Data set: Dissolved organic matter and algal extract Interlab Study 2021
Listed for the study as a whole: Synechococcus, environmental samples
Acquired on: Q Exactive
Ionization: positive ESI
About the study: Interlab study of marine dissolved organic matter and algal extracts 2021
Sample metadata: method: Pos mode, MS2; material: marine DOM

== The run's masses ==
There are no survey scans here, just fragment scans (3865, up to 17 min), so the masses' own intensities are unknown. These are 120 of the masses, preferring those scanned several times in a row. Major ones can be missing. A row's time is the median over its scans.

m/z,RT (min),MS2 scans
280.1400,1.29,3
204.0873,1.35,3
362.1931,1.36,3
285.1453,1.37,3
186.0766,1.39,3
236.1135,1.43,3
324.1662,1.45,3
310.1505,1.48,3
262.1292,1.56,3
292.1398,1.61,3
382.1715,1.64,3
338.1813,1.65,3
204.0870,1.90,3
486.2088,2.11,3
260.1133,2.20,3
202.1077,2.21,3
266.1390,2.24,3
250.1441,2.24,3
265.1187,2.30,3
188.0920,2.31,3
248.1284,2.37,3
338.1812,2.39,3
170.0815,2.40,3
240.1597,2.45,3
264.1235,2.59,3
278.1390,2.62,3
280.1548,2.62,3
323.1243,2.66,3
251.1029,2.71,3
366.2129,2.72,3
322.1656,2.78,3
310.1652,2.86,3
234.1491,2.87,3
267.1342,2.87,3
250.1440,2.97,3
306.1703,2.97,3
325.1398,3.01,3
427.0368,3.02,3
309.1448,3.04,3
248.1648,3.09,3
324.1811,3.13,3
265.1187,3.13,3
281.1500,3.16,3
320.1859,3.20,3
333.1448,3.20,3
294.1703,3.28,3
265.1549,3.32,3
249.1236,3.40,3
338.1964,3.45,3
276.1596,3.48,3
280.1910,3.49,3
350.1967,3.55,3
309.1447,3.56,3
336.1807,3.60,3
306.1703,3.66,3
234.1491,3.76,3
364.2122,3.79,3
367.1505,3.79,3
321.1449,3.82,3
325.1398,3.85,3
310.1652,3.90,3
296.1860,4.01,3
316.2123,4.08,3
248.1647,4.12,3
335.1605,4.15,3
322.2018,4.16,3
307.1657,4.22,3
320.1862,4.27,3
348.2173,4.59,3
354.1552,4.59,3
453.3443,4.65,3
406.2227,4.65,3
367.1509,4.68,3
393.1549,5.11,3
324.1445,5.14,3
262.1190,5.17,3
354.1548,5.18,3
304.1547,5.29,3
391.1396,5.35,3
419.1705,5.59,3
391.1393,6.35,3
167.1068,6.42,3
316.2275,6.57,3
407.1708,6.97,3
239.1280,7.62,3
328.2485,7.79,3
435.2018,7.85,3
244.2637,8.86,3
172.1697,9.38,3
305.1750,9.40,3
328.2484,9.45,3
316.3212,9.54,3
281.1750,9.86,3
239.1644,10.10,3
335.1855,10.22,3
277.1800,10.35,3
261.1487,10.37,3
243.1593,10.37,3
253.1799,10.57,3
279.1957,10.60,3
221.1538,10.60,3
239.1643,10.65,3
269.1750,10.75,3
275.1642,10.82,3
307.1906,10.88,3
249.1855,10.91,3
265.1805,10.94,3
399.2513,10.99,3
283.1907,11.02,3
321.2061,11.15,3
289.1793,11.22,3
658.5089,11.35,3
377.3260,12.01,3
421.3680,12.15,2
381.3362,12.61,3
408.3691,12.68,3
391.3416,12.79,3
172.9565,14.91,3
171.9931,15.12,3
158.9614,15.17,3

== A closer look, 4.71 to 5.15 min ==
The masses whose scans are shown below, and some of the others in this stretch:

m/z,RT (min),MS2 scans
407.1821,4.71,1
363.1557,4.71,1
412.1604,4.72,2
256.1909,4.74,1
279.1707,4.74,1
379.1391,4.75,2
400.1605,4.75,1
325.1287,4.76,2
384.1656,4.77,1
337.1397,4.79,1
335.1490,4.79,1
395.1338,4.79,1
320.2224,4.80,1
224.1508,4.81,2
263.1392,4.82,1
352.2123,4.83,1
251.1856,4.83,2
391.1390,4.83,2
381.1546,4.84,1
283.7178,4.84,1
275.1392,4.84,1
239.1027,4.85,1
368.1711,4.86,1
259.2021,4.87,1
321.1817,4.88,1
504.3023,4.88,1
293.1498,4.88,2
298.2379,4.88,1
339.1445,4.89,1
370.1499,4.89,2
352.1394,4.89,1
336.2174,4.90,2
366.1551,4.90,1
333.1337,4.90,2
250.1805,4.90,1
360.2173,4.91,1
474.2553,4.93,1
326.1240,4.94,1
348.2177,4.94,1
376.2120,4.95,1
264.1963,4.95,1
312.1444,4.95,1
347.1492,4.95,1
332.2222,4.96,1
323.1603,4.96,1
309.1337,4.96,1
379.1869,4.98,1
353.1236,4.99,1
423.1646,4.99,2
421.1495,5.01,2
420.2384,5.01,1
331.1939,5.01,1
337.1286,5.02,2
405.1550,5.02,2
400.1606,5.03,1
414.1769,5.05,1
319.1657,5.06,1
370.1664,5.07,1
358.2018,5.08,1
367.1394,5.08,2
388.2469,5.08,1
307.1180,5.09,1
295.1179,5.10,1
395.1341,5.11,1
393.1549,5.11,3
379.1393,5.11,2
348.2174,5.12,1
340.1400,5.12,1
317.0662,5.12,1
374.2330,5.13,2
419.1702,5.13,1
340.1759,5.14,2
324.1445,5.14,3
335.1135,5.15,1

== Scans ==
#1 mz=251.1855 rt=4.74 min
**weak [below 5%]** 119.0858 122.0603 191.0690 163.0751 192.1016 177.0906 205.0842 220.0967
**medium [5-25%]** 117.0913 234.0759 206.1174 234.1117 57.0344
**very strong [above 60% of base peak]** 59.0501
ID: Tentatively Tetrapropylene glycol, CC(O)COC(C)COC(C)COC(C)CO (C12H26O5, [M+H]+). Class: Organooxygen compounds.
Peak formulas, by exact mass: m/z 119.0858 C9H11+ | m/z 117.0913 C6H13O2+ | m/z 59.0501 C3H7O+ | m/z 57.0344 C3H5O+
Possible structures for C12H26O5 [M+H]+ (probability): Tetrapropylene glycol, CC(O)COC(C)COC(C)COC(C)CO: 51% | CC(O)COC(C)COCC(C)OCC(C)O: 8% | not listed: 41%

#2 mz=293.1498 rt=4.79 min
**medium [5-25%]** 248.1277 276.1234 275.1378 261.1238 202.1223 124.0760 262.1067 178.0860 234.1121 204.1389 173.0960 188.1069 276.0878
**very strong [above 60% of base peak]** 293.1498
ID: Best ion formula, uncertain: C15H21N2O4+.
Peak formulas, by exact mass: m/z 293.1498 C15H21N2O4+ (precursor) | m/z 276.1234 C15H18NO4+ | m/z 261.1238 C14H17N2O3+ | m/z 248.1277 C14H18NO3+ | m/z 234.1121 C13H16NO3+ | m/z 204.1389 C13H18NO+ | m/z 202.1223 C13H16NO+ | m/z 188.1069 C12H14NO+ | m/z 178.0860 C10H12NO2+ | m/z 173.0960 C12H13O+ | m/z 124.0760 C7H10NO+
Possible structures for C15H20N2O4 [M+H]+ (probability): Bripiodionen, CC(C)C1OC(=C2C(=O)C(CC(N)=O)N=C2O)C=CC1C: 20% | not listed: 80%

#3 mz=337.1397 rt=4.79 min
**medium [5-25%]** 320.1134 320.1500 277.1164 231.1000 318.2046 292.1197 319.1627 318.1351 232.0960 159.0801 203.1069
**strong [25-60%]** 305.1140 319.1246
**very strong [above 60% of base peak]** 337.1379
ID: Best ion formula, uncertain: C16H21N2O6+. This scan alone may not settle the call.
Peak formulas, by exact mass: m/z 337.1379 C16H21N2O6+ (precursor) | m/z 320.1134 C16H18NO6+ | m/z 305.1140 C15H17N2O5+ | m/z 292.1197 C15H18NO5+ | m/z 203.1069 C13H15O2+ | m/z 159.0801 C11H11O+

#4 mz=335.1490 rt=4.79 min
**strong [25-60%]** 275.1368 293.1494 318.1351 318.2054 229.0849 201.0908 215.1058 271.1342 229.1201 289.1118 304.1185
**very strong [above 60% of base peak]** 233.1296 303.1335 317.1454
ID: Neutral losses: CH2O2 + H2O to 271.1342. Formula: undetermined. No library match.

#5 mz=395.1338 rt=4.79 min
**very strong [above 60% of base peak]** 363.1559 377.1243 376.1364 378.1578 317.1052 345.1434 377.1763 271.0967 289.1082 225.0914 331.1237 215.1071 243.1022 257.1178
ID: Likely formula C19H22O9 ([M+H]+, ion C19H23O9+).
Peak formulas, by exact mass: m/z 377.1243 C19H21O8+ | m/z 289.1082 C16H17O5+ | m/z 271.0967 C16H15O4+ | m/z 257.1178 C16H17O3+ | m/z 243.1022 C15H15O3+ | m/z 225.0914 C15H13O2+ | m/z 215.1071 C14H15O2+

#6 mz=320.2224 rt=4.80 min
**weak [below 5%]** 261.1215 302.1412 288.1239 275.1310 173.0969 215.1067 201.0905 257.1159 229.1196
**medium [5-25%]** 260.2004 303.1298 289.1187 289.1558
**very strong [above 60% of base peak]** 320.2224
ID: Best ion formula, uncertain: C19H30NO3+.

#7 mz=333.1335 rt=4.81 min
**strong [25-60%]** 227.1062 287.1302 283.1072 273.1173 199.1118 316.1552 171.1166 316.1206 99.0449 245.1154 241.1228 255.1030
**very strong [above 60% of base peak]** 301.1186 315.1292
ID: Neutral losses: CH2O2 to 287.1302. Low-mass fragments fit 171.1166 C13H15+, 99.0449 C5H7O2+. Formula: undetermined. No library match.

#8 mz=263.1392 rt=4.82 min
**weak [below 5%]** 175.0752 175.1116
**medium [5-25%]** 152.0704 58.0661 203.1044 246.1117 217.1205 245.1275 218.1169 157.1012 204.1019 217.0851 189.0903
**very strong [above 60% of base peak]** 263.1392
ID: Likely formula C14H18N2O3 ([M+H]+, ion C14H19N2O3+).
Peak formulas, by exact mass: m/z 263.1392 C14H19N2O3+ (precursor) | m/z 204.1019 C12H14NO2+ | m/z 175.1116 C12H15O+ | m/z 175.0752 C11H11O2+ | m/z 157.1012 C12H13+ | m/z 152.0704 C8H10NO2+ | m/z 58.0661 C3H8N+
Possible structures for C14H18N2O3 [M+H]+ (probability): Methohexital, C=CCC1(C(C)C#CCC)C(=O)NC(=O)N(C)C1=O: 9% | Reposal, CCC1(C2=CC3CCC(C2)C3)C(=O)NC(=O)NC1=O: 4% | not listed: 87%

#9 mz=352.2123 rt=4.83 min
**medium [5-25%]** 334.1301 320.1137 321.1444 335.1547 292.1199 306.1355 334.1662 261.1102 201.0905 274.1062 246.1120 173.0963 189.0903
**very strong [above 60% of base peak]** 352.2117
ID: The ion is C19H30NO5+.

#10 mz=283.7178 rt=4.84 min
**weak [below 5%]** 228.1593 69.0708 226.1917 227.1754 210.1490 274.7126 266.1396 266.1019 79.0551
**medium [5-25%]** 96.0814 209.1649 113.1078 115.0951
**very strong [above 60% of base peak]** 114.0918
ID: Formula: undetermined. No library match.

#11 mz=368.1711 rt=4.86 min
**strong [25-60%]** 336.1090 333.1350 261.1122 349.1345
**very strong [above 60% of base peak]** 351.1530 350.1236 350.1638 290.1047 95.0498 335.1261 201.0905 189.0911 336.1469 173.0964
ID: Best ion formula, uncertain: C18H26NO7+.
Peak formulas, by exact mass: m/z 336.1469 C17H22NO6+ | m/z 333.1350 C18H21O6+ | m/z 290.1047 C15H16NO5+ | m/z 261.1122 C15H17O4+ | m/z 189.0911 C12H13O2+ | m/z 173.0964 C12H13O+ | m/z 95.0498 C6H7O+

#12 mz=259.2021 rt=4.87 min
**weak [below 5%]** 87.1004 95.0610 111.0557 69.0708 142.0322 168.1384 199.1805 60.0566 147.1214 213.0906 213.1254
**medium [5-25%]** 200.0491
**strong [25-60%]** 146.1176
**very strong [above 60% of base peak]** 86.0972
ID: Tentatively Leu-leu-ome, COC(=O)C(CC(C)C)NC(=O)C(N)CC(C)C or a related isomer (C13H26N2O3, [M+H]+).
Peak formulas, by exact mass: m/z 146.1176 C7H16NO2+ | m/z 86.0972 C5H12N+

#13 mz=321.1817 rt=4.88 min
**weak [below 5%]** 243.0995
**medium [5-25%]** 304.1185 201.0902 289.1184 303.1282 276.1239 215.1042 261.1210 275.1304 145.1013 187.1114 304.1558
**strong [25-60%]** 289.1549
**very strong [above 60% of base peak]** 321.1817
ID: Best ion formula, uncertain: C17H25N2O4+. This scan alone may not settle the call.
Peak formulas, by exact mass: m/z 321.1817 C17H25N2O4+ (precursor) | m/z 304.1558 C17H22NO4+ | m/z 289.1549 C16H21N2O3+ | m/z 276.1239 C15H18NO4+ | m/z 275.1304 C16H19O4+ | m/z 215.1042 C9H15N2O4+ | m/z 187.1114 C13H15O+ | m/z 145.1013 C11H13+

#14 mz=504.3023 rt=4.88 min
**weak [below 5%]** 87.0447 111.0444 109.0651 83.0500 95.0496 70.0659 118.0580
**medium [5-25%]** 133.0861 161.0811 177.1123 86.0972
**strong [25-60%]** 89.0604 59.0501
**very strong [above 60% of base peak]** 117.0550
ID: [M+NH4]+ of C21H42O12, probably COC(=O)COCCOCCOCCOCCOCCOCCOCCOCCOCCO.
Peak formulas, by exact mass: m/z 177.1123 C8H17O4+ | m/z 161.0811 C7H13O4+ | m/z 117.0550 C5H9O3+ | m/z 111.0444 C6H7O2+ | m/z 109.0651 C7H9O+ | m/z 89.0604 C4H9O2+ | m/z 87.0447 C4H7O2+ | m/z 83.0500 C5H7O+ | m/z 59.0501 C3H7O+
Possible structures for C21H42O12 [M+NH4]+ (probability): COC(=O)COCCOCCOCCOCCOCCOCCOCCOCCOCCO: 75% | not listed: 25%

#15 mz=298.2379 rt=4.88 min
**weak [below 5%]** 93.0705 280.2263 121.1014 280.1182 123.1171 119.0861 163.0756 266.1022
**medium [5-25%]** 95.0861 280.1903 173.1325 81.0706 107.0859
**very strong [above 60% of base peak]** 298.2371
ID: Best ion formula, uncertain: C17H32NO3+.
Peak formulas, by exact mass: m/z 298.2371 C17H32NO3+ (precursor) | m/z 163.0756 C10H11O2+ | m/z 123.1171 C9H15+ | m/z 119.0861 C9H11+ | m/z 107.0859 C8H11+ | m/z 95.0861 C7H11+ | m/z 93.0705 C7H9+ | m/z 81.0706 C6H9+

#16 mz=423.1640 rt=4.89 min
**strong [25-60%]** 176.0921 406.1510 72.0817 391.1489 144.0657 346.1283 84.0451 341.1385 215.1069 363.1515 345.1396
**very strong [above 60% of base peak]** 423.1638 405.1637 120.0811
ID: Low-mass fragments fit 144.0657 C6H10NO3+, 120.0811 C8H10N+, 84.0451 C4H6NO+, 72.0817 C4H10N+. Formula: undetermined. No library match.

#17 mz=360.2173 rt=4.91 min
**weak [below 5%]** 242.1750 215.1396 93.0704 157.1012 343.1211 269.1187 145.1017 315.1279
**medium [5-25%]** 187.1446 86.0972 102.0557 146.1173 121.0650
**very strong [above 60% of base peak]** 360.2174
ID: Best ion formula, uncertain: C21H30NO4+.
Peak formulas, by exact mass: m/z 360.2174 C21H30NO4+ (precursor) | m/z 242.1750 C13H24NO3+ | m/z 157.1012 C12H13+ | m/z 145.1017 C11H13+ | m/z 121.0650 C8H9O+ | m/z 93.0704 C7H9+

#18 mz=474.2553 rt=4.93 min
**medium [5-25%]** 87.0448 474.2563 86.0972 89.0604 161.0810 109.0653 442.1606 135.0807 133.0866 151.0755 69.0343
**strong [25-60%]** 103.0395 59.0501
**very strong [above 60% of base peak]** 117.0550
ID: Tentatively COC(=O)COCCOCCOCCOCCOCCOCCOCCOCC(=O)O (C19H36O12, [M+NH4]+). This scan alone may not settle the call.
Peak formulas, by exact mass: m/z 474.2563 C19H40NO12+ (precursor) | m/z 161.0810 C7H13O4+ | m/z 151.0755 C9H11O2+ | m/z 135.0807 C9H11O+ | m/z 117.0550 C5H9O3+ | m/z 109.0653 C7H9O+ | m/z 103.0395 C4H7O3+ | m/z 89.0604 C4H9O2+ | m/z 87.0448 C4H7O2+ | m/z 69.0343 C4H5O+ | m/z 59.0501 C3H7O+
Possible structures for C19H36O12 [M+NH4]+ (probability): COC(=O)COCCOCCOCCOCCOCCOCCOCCOCC(=O)O: 54% | not listed: 46%

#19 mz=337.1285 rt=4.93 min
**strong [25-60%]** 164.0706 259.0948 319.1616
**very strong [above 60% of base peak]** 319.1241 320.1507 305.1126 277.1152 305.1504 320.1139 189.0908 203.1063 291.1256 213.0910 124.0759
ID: Best ion formula, uncertain: C17H21O7+.
Peak formulas, by exact mass: m/z 213.0910 C14H13O2+ | m/z 203.1063 C13H15O2+ | m/z 189.0908 C12H13O2+

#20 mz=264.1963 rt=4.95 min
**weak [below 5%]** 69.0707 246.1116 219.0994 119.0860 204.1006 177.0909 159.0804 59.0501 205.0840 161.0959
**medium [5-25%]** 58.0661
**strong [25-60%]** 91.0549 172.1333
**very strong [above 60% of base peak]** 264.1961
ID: Likely formula C16H26NO2 ([M]+, ion C16H26NO2+). Class: Benzene and substituted derivatives.
Peak formulas, by exact mass: m/z 264.1961 C16H26NO2+ (precursor) | m/z 177.0909 C11H13O2+ | m/z 172.1333 C9H18NO2+ | m/z 161.0959 C11H13O+ | m/z 119.0860 C9H11+ | m/z 91.0549 C7H7+ | m/z 69.0707 C5H9+ | m/z 59.0501 C3H7O+ | m/z 58.0661 C3H8N+

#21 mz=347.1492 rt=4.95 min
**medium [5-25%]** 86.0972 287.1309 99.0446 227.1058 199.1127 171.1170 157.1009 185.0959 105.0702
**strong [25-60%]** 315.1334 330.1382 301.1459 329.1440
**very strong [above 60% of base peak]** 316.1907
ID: Neutral losses: CH2O2 to 301.1459, C6H10O5 to 185.0959, C6H8O6 to 171.1170. Low-mass fragments fit 171.1170 C13H15+, 157.1009 C12H13+, 105.0702 C8H9+, 99.0446 C5H7O2+, 86.0972 C5H12N+. Formula: undetermined. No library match.

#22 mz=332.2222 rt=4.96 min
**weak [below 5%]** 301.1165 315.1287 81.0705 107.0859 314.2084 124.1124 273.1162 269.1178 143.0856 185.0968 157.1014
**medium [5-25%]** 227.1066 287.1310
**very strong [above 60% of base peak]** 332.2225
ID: Best ion formula, uncertain: C20H30NO3+.
Peak formulas, by exact mass: m/z 332.2225 C20H30NO3+ (precursor) | m/z 185.0968 C13H13O+ | m/z 157.1014 C12H13+ | m/z 143.0856 C11H11+ | m/z 107.0859 C8H11+ | m/z 81.0705 C6H9+

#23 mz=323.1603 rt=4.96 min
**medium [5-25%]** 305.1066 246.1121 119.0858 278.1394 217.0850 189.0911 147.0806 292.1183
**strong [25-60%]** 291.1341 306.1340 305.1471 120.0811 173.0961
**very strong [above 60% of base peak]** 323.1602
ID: Best ion formula, uncertain: C16H23N2O5+.
Peak formulas, by exact mass: m/z 323.1602 C16H23N2O5+ (precursor) | m/z 306.1340 C16H20NO5+ | m/z 292.1183 C15H18NO5+ | m/z 291.1341 C15H19N2O4+ | m/z 278.1394 C15H20NO4+ | m/z 246.1121 C14H16NO3+ | m/z 189.0911 C12H13O2+ | m/z 173.0961 C12H13O+ | m/z 147.0806 C10H11O+ | m/z 120.0811 C8H10N+ | m/z 119.0858 C9H11+

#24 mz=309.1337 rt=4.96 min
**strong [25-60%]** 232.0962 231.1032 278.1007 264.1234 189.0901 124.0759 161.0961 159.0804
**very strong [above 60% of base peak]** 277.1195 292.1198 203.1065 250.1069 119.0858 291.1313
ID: Likely formula C16H20O6 ([M+H]+, ion C16H21O6+).
Peak formulas, by exact mass: m/z 231.1032 C14H15O3+ | m/z 203.1065 C13H15O2+ | m/z 161.0961 C11H13O+ | m/z 159.0804 C11H11O+ | m/z 119.0858 C9H11+

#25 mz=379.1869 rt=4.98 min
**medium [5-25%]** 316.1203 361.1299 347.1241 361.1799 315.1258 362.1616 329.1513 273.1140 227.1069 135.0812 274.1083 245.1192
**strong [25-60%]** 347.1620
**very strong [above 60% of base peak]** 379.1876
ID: Neutral losses: NH3 to 362.1616, CH4O to 347.1620. Low-mass fragments fit 135.0812 C9H11O+. Formula: undetermined. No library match.

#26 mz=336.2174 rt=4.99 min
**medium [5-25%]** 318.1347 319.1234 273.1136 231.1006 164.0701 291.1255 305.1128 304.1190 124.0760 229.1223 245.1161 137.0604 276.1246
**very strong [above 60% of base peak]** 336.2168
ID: Best ion formula, uncertain: C19H30NO4+.

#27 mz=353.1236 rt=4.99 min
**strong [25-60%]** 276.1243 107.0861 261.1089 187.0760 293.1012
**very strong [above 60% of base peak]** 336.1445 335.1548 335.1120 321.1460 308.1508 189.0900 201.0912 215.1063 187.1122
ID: Likely formula C17H20O8 ([M+H]+, ion C17H21O8+).
Peak formulas, by exact mass: m/z 335.1120 C17H19O7+ | m/z 215.1063 C14H15O2+ | m/z 201.0912 C13H13O2+ | m/z 187.1122 C13H15O+ | m/z 187.0760 C12H11O2+ | m/z 107.0861 C8H11+

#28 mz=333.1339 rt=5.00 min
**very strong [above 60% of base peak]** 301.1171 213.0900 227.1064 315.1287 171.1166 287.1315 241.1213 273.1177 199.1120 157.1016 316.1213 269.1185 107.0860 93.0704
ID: Likely formula C18H20O6 ([M+H]+, ion C18H21O6+).
Peak formulas, by exact mass: m/z 269.1185 C17H17O3+ | m/z 227.1064 C15H15O2+ | m/z 199.1120 C14H15O+ | m/z 171.1166 C13H15+ | m/z 157.1016 C12H13+ | m/z 107.0860 C8H11+ | m/z 93.0704 C7H9+

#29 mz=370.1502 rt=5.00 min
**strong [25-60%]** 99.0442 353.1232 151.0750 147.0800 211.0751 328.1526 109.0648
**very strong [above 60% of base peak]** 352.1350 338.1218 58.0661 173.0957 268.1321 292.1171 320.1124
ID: Best ion formula, uncertain: C17H24NO8+.
Peak formulas, by exact mass: m/z 353.1232 C17H21O8+ | m/z 328.1526 C16H24O7+• | m/z 320.1124 C16H18NO6+ | m/z 268.1321 C14H20O5+• | m/z 211.0751 C14H11O2+ | m/z 173.0957 C12H13O+ | m/z 151.0750 C9H11O2+ | m/z 109.0648 C7H9O+ | m/z 99.0442 C5H7O2+

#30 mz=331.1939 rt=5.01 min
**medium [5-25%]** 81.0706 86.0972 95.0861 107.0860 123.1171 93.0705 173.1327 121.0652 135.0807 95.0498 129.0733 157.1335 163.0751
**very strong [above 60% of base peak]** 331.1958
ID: Low-mass fragments fit 173.1327 C13H17+, 123.1171 C9H15+, 107.0860 C8H11+, 95.0861 C7H11+, 95.0498 C6H7O+, 93.0705 C7H9+, 86.0972 C5H12N+, 81.0706 C6H9+. Formula: undetermined. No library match.

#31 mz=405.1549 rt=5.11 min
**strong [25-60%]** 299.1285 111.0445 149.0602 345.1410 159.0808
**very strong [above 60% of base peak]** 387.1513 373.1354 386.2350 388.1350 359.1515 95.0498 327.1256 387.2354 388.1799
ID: Likely formula C21H24O8 ([M+H]+, ion C21H25O8+).
Peak formulas, by exact mass: m/z 359.1515 C20H23O6+ | m/z 327.1256 C19H19O5+ | m/z 299.1285 C18H19O4+ | m/z 159.0808 C11H11O+ | m/z 149.0602 C9H9O2+ | m/z 111.0445 C6H7O2+ | m/z 95.0498 C6H7O+

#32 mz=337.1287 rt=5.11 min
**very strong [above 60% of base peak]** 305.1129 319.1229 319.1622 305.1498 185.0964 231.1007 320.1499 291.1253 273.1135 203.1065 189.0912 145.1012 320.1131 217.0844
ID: Likely formula C17H20O7 ([M+H]+, ion C17H21O7+).
Peak formulas, by exact mass: m/z 291.1253 C16H19O5+ | m/z 273.1135 C16H17O4+ | m/z 203.1065 C13H15O2+ | m/z 189.0912 C12H13O2+ | m/z 185.0964 C13H13O+ | m/z 145.1012 C11H13+

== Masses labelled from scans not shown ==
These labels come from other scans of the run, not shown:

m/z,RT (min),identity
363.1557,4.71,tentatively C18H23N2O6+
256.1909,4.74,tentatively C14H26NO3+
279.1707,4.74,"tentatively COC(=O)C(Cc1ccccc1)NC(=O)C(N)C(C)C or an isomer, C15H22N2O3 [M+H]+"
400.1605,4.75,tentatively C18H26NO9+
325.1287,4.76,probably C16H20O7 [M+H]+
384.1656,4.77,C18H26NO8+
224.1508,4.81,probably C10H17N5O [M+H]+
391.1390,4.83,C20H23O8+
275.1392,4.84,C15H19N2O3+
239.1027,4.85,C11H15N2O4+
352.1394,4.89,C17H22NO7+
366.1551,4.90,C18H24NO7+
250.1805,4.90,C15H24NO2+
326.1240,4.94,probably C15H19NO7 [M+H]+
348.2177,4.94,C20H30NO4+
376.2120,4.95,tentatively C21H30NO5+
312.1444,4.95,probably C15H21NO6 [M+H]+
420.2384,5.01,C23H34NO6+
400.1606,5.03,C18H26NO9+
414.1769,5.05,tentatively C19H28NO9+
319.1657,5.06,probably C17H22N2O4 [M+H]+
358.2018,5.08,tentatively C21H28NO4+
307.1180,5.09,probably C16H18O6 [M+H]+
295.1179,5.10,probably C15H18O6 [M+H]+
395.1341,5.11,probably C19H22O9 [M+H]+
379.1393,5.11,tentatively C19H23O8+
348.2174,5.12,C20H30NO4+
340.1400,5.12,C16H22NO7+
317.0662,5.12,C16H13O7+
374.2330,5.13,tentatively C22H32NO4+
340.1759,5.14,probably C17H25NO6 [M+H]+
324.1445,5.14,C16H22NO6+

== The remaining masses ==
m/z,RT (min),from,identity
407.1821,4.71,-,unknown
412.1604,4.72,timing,probably [M+NH4]+ of the molecule that gives 395.1338 (C19H22O9)
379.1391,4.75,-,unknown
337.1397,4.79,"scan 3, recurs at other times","tentatively C16H21N2O6+ (perhaps background, or a peak's tail)"
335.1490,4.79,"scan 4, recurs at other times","unknown (perhaps background, or a peak's tail)"
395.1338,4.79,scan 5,probably C19H22O9 [M+H]+
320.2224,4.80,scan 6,tentatively C19H30NO3+
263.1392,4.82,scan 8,probably C14H18N2O3 [M+H]+
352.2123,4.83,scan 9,probably C19H30NO5+
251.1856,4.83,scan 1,"tentatively Tetrapropylene glycol, C12H26O5 [M+H]+, usually a lab contaminant"
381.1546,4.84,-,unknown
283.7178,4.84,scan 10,unknown
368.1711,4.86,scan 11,tentatively C18H26NO7+
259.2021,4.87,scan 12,"tentatively Leu-leu-ome or an isomer, C13H26N2O3 [M+H]+"
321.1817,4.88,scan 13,tentatively C17H25N2O4+
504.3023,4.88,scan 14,"likely COC(=O)COCCOCCOCCOCCOCCOCCOCCOCCOCCO, C21H42O12 [M+NH4]+, usually a lab contaminant"
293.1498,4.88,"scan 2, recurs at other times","tentatively C15H21N2O4+ (perhaps background, or a peak's tail)"
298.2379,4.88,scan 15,tentatively C17H32NO3+
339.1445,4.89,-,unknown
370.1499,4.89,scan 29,tentatively C17H24NO8+
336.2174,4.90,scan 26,tentatively C19H30NO4+
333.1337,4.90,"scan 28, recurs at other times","probably C18H20O6 [M+H]+ (perhaps background, or a peak's tail)"
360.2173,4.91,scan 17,tentatively C21H30NO4+
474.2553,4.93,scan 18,"tentatively COC(=O)COCCOCCOCCOCCOCCOCCOCCOCC(=O)O, C19H36O12 [M+NH4]+, usually a lab contaminant"
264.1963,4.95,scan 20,probably C16H26NO2 [M]+
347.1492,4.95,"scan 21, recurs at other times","unknown (perhaps background, or a peak's tail)"
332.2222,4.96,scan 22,tentatively C20H30NO3+
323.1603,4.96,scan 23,tentatively C16H23N2O5+
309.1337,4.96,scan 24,probably C16H20O6 [M+H]+
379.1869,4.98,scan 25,unknown
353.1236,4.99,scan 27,probably C17H20O8 [M+H]+
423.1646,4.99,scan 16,unknown
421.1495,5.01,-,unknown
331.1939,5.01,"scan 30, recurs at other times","unknown (perhaps background, or a peak's tail)"
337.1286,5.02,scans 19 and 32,probably C17H20O7 [M+H]+
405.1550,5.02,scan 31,probably C21H24O8 [M+H]+
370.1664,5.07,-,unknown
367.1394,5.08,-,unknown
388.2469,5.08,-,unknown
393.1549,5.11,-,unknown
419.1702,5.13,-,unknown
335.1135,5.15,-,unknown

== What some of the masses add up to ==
- At 4.79 min, 2 masses probably come from one molecule, C19H22O9: 395.1338 [M+H]+ and 412.1604 [M+NH4]+.